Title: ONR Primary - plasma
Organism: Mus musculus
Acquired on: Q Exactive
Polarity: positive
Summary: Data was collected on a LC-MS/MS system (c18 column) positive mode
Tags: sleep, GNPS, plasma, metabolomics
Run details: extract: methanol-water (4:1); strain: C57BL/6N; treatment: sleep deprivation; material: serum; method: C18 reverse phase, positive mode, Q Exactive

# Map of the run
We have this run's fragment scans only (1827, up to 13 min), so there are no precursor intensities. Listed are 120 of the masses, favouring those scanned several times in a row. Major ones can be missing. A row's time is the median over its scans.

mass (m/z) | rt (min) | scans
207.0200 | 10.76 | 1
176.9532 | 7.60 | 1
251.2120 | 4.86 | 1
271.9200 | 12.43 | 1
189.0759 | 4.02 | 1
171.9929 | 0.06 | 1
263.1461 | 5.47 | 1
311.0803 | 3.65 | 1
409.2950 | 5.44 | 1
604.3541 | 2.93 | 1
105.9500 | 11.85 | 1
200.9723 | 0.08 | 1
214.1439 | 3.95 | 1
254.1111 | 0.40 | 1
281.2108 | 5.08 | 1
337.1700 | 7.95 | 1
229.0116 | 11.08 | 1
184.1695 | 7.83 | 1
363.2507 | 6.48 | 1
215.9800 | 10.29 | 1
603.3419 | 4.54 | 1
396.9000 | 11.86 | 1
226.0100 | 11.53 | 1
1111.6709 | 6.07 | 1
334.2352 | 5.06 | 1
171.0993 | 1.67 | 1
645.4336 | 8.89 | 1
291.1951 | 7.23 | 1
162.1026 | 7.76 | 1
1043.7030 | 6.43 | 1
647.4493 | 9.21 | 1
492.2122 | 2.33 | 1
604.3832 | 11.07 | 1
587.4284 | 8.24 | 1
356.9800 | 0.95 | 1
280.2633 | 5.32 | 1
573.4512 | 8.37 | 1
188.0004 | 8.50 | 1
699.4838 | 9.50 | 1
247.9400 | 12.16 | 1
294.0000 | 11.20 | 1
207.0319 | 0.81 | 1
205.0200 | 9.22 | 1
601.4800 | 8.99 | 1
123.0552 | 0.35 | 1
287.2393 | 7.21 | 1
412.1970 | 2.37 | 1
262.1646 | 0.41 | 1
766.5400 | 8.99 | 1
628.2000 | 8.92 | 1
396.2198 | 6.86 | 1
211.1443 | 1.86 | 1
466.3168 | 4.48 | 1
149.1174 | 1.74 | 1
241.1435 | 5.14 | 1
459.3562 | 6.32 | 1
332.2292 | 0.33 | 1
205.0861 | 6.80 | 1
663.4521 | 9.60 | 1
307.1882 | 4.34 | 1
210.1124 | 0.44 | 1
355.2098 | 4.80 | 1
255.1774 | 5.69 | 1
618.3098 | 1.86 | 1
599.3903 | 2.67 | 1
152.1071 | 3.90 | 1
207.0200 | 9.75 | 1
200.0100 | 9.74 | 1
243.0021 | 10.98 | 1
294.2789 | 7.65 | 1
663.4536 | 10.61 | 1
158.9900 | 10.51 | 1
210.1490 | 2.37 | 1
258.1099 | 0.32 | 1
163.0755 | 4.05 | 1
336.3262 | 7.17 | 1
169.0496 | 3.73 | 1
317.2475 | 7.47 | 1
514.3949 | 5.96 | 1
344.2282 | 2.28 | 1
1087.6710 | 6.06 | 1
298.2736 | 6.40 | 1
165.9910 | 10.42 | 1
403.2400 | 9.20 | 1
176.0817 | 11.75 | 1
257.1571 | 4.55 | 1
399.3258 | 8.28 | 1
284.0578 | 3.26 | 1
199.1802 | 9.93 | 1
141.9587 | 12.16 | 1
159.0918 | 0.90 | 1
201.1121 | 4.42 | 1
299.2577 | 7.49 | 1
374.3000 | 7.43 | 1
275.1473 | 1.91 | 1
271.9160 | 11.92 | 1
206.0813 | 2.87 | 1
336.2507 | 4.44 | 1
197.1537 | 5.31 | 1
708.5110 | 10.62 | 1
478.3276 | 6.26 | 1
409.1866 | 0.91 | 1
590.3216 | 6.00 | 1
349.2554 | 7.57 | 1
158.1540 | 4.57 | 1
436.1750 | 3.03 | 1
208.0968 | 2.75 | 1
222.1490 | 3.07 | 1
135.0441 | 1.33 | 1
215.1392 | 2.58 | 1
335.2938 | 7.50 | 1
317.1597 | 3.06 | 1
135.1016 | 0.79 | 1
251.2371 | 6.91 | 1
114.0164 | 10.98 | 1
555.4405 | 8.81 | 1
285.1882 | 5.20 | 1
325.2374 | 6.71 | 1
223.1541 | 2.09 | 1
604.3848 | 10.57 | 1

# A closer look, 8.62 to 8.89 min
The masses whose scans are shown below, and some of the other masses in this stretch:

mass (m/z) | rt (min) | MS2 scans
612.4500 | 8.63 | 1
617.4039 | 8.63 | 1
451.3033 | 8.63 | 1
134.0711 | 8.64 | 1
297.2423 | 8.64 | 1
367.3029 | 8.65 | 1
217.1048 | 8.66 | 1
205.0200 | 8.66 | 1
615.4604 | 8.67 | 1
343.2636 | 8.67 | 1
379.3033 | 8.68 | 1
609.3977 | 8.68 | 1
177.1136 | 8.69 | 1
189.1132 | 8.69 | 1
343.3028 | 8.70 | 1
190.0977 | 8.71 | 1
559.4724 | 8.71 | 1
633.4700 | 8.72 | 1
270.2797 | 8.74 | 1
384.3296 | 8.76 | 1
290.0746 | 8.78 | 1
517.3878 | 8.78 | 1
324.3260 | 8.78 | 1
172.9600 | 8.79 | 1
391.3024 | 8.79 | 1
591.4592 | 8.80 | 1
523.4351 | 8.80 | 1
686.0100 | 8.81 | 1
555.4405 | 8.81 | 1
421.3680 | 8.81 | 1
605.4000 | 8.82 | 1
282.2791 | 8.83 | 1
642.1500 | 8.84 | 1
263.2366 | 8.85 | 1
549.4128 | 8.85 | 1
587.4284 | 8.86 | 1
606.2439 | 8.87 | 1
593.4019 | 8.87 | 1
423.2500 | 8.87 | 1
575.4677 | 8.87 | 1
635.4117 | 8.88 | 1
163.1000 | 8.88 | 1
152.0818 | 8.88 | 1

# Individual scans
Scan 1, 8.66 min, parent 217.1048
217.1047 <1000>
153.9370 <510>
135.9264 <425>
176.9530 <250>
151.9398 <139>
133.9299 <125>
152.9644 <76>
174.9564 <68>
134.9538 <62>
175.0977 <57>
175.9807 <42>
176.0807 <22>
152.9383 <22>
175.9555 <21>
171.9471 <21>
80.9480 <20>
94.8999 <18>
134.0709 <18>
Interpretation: Likely inorganic or metal-containing ion. A better scan would help confirm this. Confidence 0.78.

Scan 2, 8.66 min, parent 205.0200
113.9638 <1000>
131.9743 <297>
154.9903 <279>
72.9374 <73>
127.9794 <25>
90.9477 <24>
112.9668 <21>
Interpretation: Likely inorganic or metal-containing ion. Confidence 0.80.

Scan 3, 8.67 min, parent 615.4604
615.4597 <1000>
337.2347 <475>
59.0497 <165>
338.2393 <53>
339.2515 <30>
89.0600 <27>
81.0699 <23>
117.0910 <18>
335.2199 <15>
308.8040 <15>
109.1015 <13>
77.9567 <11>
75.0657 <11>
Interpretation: Ion formula probably C36H64NaO6+. A better scan would help confirm this. Confidence 0.69.
Peaks:
59.0497 C3H7O+
81.0699 C6H9+
337.2347 C18H34NaO4+
339.2515 C18H36NaO4+
615.4597 precursor

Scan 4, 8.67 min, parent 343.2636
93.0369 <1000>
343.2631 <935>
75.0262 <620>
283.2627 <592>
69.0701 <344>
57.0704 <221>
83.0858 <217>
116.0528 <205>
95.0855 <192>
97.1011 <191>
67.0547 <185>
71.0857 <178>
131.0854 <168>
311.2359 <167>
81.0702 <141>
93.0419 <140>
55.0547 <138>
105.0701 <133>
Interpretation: Ion formula probably C23H35O2+. A better scan would help confirm this. Confidence 0.82.
Peaks:
55.0547 C4H7+
57.0704 C4H9+
67.0547 C5H7+
69.0701 C5H9+
71.0857 C5H11+
81.0702 C6H9+
83.0858 C6H11+
95.0855 C7H11+
97.1011 C7H13+
105.0701 C8H9+
131.0854 C10H11+
311.2359 C22H31O+ (loss of CH4O)
343.2631 precursor

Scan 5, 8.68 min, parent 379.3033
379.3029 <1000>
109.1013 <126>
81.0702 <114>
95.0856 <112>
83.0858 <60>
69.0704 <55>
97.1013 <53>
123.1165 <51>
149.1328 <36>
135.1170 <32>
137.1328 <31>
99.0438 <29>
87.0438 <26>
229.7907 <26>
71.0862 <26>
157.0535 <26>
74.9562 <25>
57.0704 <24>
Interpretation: Ion formula probably C24H43OS+. Confidence 0.67.
Peaks:
57.0704 C4H9+
69.0704 C5H9+
71.0862 C5H11+
81.0702 C6H9+
83.0858 C6H11+
95.0856 C7H11+
97.1013 C7H13+
109.1013 C8H13+
123.1165 C9H15+
135.1170 C10H15+
137.1328 C10H17+
149.1328 C11H17+
379.3029 precursor

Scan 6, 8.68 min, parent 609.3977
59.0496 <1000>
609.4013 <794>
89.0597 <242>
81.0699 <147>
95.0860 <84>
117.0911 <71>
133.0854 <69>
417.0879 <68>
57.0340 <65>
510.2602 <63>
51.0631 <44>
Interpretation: Ranked ion formulas (unconfirmed): C32H58NaO9+ 0.20; C34H57O9+ 0.12. Low-mass fragments fit 117.0911 C6H13O2+, 95.0860 C7H11+, 89.0597 C4H9O2+, 81.0699 C6H9+, 59.0496 C3H7O+, 57.0340 C3H5O+.

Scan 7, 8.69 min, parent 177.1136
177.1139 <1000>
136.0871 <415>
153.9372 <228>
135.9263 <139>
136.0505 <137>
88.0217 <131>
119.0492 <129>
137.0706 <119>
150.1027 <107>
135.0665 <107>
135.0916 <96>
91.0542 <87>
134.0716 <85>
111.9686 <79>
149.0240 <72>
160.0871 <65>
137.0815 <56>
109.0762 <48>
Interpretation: Ion formula probably C9H13N4+. Confidence 0.80.
Peaks:
91.0542 C7H7+ (loss of C2H6N4)
109.0762 C6H9N2+ (loss of C3H4N2)
134.0716 C7H8N3+ (loss of C2H5N)
135.0665 C6H7N4+ (loss of C3H6)
135.0916 C8H11N2+ (loss of CH2N2)
136.0871 C7H10N3+ (loss of C2H3N)
137.0815 C6H9N4+ (loss of C3H4)
150.1027 C8H12N3+ (loss of HCN)
160.0871 C9H10N3+ (loss of NH3)
177.1139 precursor

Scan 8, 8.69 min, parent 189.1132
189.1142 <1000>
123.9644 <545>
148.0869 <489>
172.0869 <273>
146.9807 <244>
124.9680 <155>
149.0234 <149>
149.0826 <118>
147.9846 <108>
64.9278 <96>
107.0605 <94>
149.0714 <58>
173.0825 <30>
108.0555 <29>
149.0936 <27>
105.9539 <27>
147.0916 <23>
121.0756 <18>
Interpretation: The ion is C10H13N4+. Possibly formed in the source.

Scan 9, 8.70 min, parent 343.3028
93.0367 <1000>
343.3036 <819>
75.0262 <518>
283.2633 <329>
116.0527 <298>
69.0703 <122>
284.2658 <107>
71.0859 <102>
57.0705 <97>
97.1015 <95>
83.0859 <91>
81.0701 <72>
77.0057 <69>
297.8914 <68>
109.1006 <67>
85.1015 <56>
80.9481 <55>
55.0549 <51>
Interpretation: Low-mass fragments fit 109.1006 C8H13+, 97.1015 C7H13+, 85.1015 C6H13+, 83.0859 C6H11+, 81.0701 C6H9+, 71.0859 C5H11+, 69.0703 C5H9+, 57.0705 C4H9+, 55.0549 C4H7+.

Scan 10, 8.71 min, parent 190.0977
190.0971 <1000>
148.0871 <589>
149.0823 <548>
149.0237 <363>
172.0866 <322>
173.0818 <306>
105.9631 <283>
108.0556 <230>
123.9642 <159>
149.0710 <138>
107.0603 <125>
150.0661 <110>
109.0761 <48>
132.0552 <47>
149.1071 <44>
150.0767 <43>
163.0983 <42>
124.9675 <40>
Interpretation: Ion formula probably C10H12N3O+. A better scan would help confirm this.

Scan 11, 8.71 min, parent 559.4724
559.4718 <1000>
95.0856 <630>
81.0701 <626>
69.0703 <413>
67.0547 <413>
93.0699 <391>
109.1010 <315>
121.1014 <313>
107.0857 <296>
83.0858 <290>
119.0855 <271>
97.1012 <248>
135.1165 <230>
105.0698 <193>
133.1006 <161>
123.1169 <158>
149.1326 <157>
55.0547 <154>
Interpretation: Ion formula probably C36H63O4+. This ion alone may not settle the call. Confidence 0.66.
Peaks:
55.0547 C4H7+
67.0547 C5H7+
69.0703 C5H9+
81.0701 C6H9+
83.0858 C6H11+
93.0699 C7H9+
95.0856 C7H11+
97.1012 C7H13+
105.0698 C8H9+
107.0857 C8H11+
109.1010 C8H13+
119.0855 C9H11+
121.1014 C9H13+
123.1169 C9H15+
133.1006 C10H13+
135.1165 C10H15+
149.1326 C11H17+
559.4718 precursor

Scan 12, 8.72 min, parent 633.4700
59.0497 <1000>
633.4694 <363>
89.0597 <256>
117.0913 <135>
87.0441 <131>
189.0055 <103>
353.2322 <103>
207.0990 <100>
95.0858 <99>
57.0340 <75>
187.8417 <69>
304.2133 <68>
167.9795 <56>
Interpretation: Low-mass fragments fit 117.0913 C6H13O2+, 95.0858 C7H11+, 89.0597 C4H9O2+, 87.0441 C4H7O2+, 59.0497 C3H7O+, 57.0340 C3H5O+.

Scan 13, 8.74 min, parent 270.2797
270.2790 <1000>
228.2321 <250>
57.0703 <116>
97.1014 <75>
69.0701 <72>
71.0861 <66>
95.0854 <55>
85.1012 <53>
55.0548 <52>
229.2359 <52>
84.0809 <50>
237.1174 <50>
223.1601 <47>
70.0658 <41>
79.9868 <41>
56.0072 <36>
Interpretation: Ion C17H36NO+, likely [M+H]+ of C17H35NO; structure open. Confidence 0.82.
Peaks:
55.0548 C4H7+
57.0703 C4H9+
69.0701 C5H9+
70.0658 C4H8N+
71.0861 C5H11+ (loss of C12H25NO)
84.0809 C5H10N+ (loss of C12H26O)
85.1012 C6H13+ (loss of C11H23NO)
95.0854 C7H11+
97.1014 C7H13+ (loss of C10H23NO)
228.2321 C14H30NO+ (loss of C3H6)
270.2790 precursor

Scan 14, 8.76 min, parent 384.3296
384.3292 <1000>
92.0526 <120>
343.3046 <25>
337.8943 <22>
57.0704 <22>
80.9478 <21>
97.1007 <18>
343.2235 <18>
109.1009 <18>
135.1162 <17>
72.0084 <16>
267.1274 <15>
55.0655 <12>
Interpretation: Ranked ion formulas (unconfirmed): C23H46NOS+ 0.10. Low-mass fragments fit 109.1009 C8H13+, 97.1007 C7H13+, 72.0084 C2H2NO2+, 57.0704 C4H9+.

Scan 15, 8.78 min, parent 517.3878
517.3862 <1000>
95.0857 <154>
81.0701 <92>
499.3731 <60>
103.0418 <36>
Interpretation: Ion formula probably C32H53O5+. A better scan would help confirm this. Confidence 0.68.
Peaks:
81.0701 C6H9+
95.0857 C7H11+
517.3862 precursor

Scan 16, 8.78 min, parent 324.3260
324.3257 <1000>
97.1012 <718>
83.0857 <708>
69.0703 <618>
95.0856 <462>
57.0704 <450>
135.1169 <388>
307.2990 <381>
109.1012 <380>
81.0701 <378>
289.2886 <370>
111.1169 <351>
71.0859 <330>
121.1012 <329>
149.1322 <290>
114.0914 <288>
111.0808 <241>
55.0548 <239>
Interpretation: Probably FA 21:1 amide, C21H41NO, as [M+H]+. Confidence 0.75.
Peaks:
55.0548 C4H7+
57.0704 C4H9+
69.0703 C5H9+
71.0859 C5H11+
81.0701 C6H9+
83.0857 C6H11+
95.0856 C7H11+
97.1012 C7H13+
109.1012 C8H13+
111.0808 C7H11O+
111.1169 C8H15+
114.0914 C6H12NO+
121.1012 C9H13+
135.1169 C10H15+
149.1322 C11H17+
289.2886 C21H37+ (loss of H2O + NH3)
307.2990 C21H39O+ (loss of NH3)
324.3257 precursor

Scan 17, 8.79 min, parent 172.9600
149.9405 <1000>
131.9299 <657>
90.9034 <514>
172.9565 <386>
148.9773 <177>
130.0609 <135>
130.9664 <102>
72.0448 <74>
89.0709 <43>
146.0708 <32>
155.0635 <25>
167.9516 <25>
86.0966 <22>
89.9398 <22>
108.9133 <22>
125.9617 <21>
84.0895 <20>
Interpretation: Likely inorganic or metal-containing ion. Confidence 0.80.

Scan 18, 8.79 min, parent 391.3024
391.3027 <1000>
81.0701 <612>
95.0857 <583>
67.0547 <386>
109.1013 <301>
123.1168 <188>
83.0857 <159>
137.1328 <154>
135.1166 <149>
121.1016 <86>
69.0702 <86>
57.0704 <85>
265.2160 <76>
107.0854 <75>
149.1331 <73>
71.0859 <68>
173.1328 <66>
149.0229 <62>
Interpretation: Ranked ion formulas (unconfirmed): C25H43OS+ 0.46. Low-mass fragments fit 173.1328 C13H17+, 149.1331 C11H17+, 137.1328 C10H17+, 135.1166 C10H15+, 123.1168 C9H15+, 121.1016 C9H13+, 109.1013 C8H13+, 107.0854 C8H11+, 95.0857 C7H11+, 83.0857 C6H11+, 81.0701 C6H9+, 71.0859 C5H11+, 69.0702 C5H9+, 67.0547 C5H7+, 57.0704 C4H9+.

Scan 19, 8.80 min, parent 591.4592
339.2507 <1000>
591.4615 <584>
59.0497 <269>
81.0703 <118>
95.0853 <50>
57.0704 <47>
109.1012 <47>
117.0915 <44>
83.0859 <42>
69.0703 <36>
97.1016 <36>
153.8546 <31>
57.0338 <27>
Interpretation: Ranked ion formulas (unconfirmed): C34H64NaO6+ 0.17. Low-mass fragments fit 95.0853 C7H11+, 81.0703 C6H9+, 59.0497 C3H7O+.

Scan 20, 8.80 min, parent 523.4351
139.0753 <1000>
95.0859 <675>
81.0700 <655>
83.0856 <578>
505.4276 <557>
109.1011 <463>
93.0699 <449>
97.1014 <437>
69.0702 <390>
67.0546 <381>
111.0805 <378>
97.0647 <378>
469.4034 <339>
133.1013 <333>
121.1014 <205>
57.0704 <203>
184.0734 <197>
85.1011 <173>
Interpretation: Ion formula probably C32H59O5+. This ion alone may not settle the call. Confidence 0.74.
Peaks:
57.0704 C4H9+
67.0546 C5H7+
69.0702 C5H9+
81.0700 C6H9+
83.0856 C6H11+
85.1011 C6H13+
93.0699 C7H9+
95.0859 C7H11+
97.0647 C6H9O+
97.1014 C7H13+
109.1011 C8H13+
111.0805 C7H11O+
121.1014 C9H13+
133.1013 C10H13+
139.0753 C8H11O2+
469.4034 C32H53O2+ (loss of 3 H2O)
505.4276 C32H57O4+ (loss of H2O)

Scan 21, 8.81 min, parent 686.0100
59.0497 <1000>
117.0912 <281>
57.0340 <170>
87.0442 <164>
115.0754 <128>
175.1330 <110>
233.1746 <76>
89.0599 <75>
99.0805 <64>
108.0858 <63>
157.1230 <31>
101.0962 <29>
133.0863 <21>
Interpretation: Low-mass fragments fit 117.0912 C6H13O2+, 115.0754 C6H11O2+, 99.0805 C6H11O+, 89.0599 C4H9O2+, 87.0442 C4H7O2+, 59.0497 C3H7O+, 57.0340 C3H5O+.

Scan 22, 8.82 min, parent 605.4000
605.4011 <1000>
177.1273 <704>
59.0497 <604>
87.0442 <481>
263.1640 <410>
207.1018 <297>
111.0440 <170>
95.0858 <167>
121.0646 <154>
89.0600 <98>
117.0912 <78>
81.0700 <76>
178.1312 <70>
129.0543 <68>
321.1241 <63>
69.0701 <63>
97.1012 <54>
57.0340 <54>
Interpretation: Ranked ion formulas (unconfirmed): C30H57N2O10+ 0.39. Low-mass fragments fit 121.0646 C8H9O+, 117.0912 C6H13O2+, 111.0440 C6H7O2+, 97.1012 C7H13+, 95.0858 C7H11+, 89.0600 C4H9O2+, 87.0442 C4H7O2+, 81.0700 C6H9+, 69.0701 C5H9+, 59.0497 C3H7O+, 57.0340 C3H5O+.

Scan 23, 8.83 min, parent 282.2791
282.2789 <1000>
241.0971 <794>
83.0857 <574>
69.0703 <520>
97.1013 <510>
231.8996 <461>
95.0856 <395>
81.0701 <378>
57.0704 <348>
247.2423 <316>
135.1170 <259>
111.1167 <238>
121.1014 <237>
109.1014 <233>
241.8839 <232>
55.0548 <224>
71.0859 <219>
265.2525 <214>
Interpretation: The ion is C18H36NO+. Confidence 0.99.
Peaks:
55.0548 C4H7+
57.0704 C4H9+
69.0703 C5H9+
71.0859 C5H11+
81.0701 C6H9+
83.0857 C6H11+ (loss of C12H25NO)
95.0856 C7H11+ (loss of C11H25NO)
97.1013 C7H13+ (loss of C11H23NO)
109.1014 C8H13+ (loss of C10H23NO)
111.1167 C8H15+ (loss of C10H21NO)
121.1014 C9H13+
135.1170 C10H15+
247.2423 C18H31+ (loss of H2O + NH3)
265.2525 C18H33O+ (loss of NH3)
282.2789 precursor

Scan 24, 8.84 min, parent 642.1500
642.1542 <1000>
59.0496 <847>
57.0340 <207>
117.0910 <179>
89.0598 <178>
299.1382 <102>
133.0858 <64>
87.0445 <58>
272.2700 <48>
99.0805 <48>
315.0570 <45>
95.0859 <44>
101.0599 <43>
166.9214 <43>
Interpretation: Low-mass fragments fit 133.0858 C6H13O3+, 117.0910 C6H13O2+, 101.0599 C5H9O2+, 99.0805 C6H11O+, 95.0859 C7H11+, 89.0598 C4H9O2+, 87.0445 C4H7O2+, 59.0496 C3H7O+, 57.0340 C3H5O+.

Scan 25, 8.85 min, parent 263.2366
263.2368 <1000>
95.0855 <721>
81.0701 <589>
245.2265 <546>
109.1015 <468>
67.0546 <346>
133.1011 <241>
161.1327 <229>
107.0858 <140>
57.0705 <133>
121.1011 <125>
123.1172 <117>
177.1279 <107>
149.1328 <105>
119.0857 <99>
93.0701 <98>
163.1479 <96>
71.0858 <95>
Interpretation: The ion is C18H31O+. Confidence 1.00.
Peaks:
57.0705 C4H9+
67.0546 C5H7+ (loss of C13H24O)
71.0858 C5H11+ (loss of C13H20O)
81.0701 C6H9+ (loss of C12H22O)
93.0701 C7H9+ (loss of C11H22O)
95.0855 C7H11+ (loss of C11H20O)
107.0858 C8H11+ (loss of C10H20O)
109.1015 C8H13+ (loss of C10H18O)
119.0857 C9H11+ (loss of C9H20O)
121.1011 C9H13+ (loss of C9H18O)
123.1172 C9H15+ (loss of C9H16O)
133.1011 C10H13+ (loss of C8H18O)
149.1328 C11H17+ (loss of C7H14O)
161.1327 C12H17+ (loss of C6H14O)
163.1479 C12H19+ (loss of C6H12O)
177.1279 C12H17O+ (loss of C6H14)
245.2265 C18H29+ (loss of H2O)
263.2368 precursor

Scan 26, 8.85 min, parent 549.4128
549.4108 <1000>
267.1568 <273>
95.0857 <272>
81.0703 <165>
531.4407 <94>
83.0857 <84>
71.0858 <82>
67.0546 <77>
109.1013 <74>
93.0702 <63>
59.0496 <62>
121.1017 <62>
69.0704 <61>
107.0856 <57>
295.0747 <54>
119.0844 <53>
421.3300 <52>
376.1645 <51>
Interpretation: Ion formula probably C31H58NaO6+. Confidence 0.59.
Peaks:
59.0496 C3H7O+
67.0546 C5H7+
69.0704 C5H9+
71.0858 C5H11+
81.0703 C6H9+
83.0857 C6H11+
93.0702 C7H9+
95.0857 C7H11+
107.0856 C8H11+
109.1013 C8H13+
121.1017 C9H13+
267.1568 C13H24NaO4+
549.4108 precursor

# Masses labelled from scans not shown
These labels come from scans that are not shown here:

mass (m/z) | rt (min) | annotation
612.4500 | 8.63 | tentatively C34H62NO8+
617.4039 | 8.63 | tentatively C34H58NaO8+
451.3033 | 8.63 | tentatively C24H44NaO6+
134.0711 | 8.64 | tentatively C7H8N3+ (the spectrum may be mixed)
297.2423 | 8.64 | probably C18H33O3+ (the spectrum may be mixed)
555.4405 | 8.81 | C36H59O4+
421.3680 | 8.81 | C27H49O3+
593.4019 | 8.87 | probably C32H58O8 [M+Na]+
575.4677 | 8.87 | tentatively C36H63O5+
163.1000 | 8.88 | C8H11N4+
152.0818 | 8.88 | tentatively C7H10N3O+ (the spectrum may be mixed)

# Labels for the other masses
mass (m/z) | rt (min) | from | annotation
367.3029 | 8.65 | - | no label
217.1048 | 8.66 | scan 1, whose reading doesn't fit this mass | no label
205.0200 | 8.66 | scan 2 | probably an inorganic or metal-containing ion
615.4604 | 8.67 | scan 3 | tentatively C36H64NaO6+
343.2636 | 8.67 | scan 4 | tentatively C23H35O2+
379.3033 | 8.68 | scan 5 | tentatively C24H43OS+
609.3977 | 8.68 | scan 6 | no label
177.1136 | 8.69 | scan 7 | tentatively C9H13N4+
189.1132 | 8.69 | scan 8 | probably C10H13N4+
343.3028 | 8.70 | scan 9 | no label
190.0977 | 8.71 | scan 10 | tentatively C10H12N3O+
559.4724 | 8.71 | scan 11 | tentatively C36H63O4+
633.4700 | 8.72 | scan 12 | no label
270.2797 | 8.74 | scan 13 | probably C17H35NO [M+H]+
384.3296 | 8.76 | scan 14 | no label
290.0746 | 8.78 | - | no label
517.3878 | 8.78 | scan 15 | tentatively C32H53O5+
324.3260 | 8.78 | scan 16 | likely FA 21:1 amide, C21H41NO [M+H]+
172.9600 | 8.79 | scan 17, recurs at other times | probably an inorganic or metal-containing ion (perhaps background, or a peak's tail)
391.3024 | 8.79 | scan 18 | no label
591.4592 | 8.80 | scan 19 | no label
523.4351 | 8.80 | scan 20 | tentatively C32H59O5+
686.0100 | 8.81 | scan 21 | no label
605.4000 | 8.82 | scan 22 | no label
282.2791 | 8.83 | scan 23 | C18H36NO+
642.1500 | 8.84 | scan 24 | no label
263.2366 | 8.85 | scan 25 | C18H31O+
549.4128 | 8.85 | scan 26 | tentatively C31H58NaO6+
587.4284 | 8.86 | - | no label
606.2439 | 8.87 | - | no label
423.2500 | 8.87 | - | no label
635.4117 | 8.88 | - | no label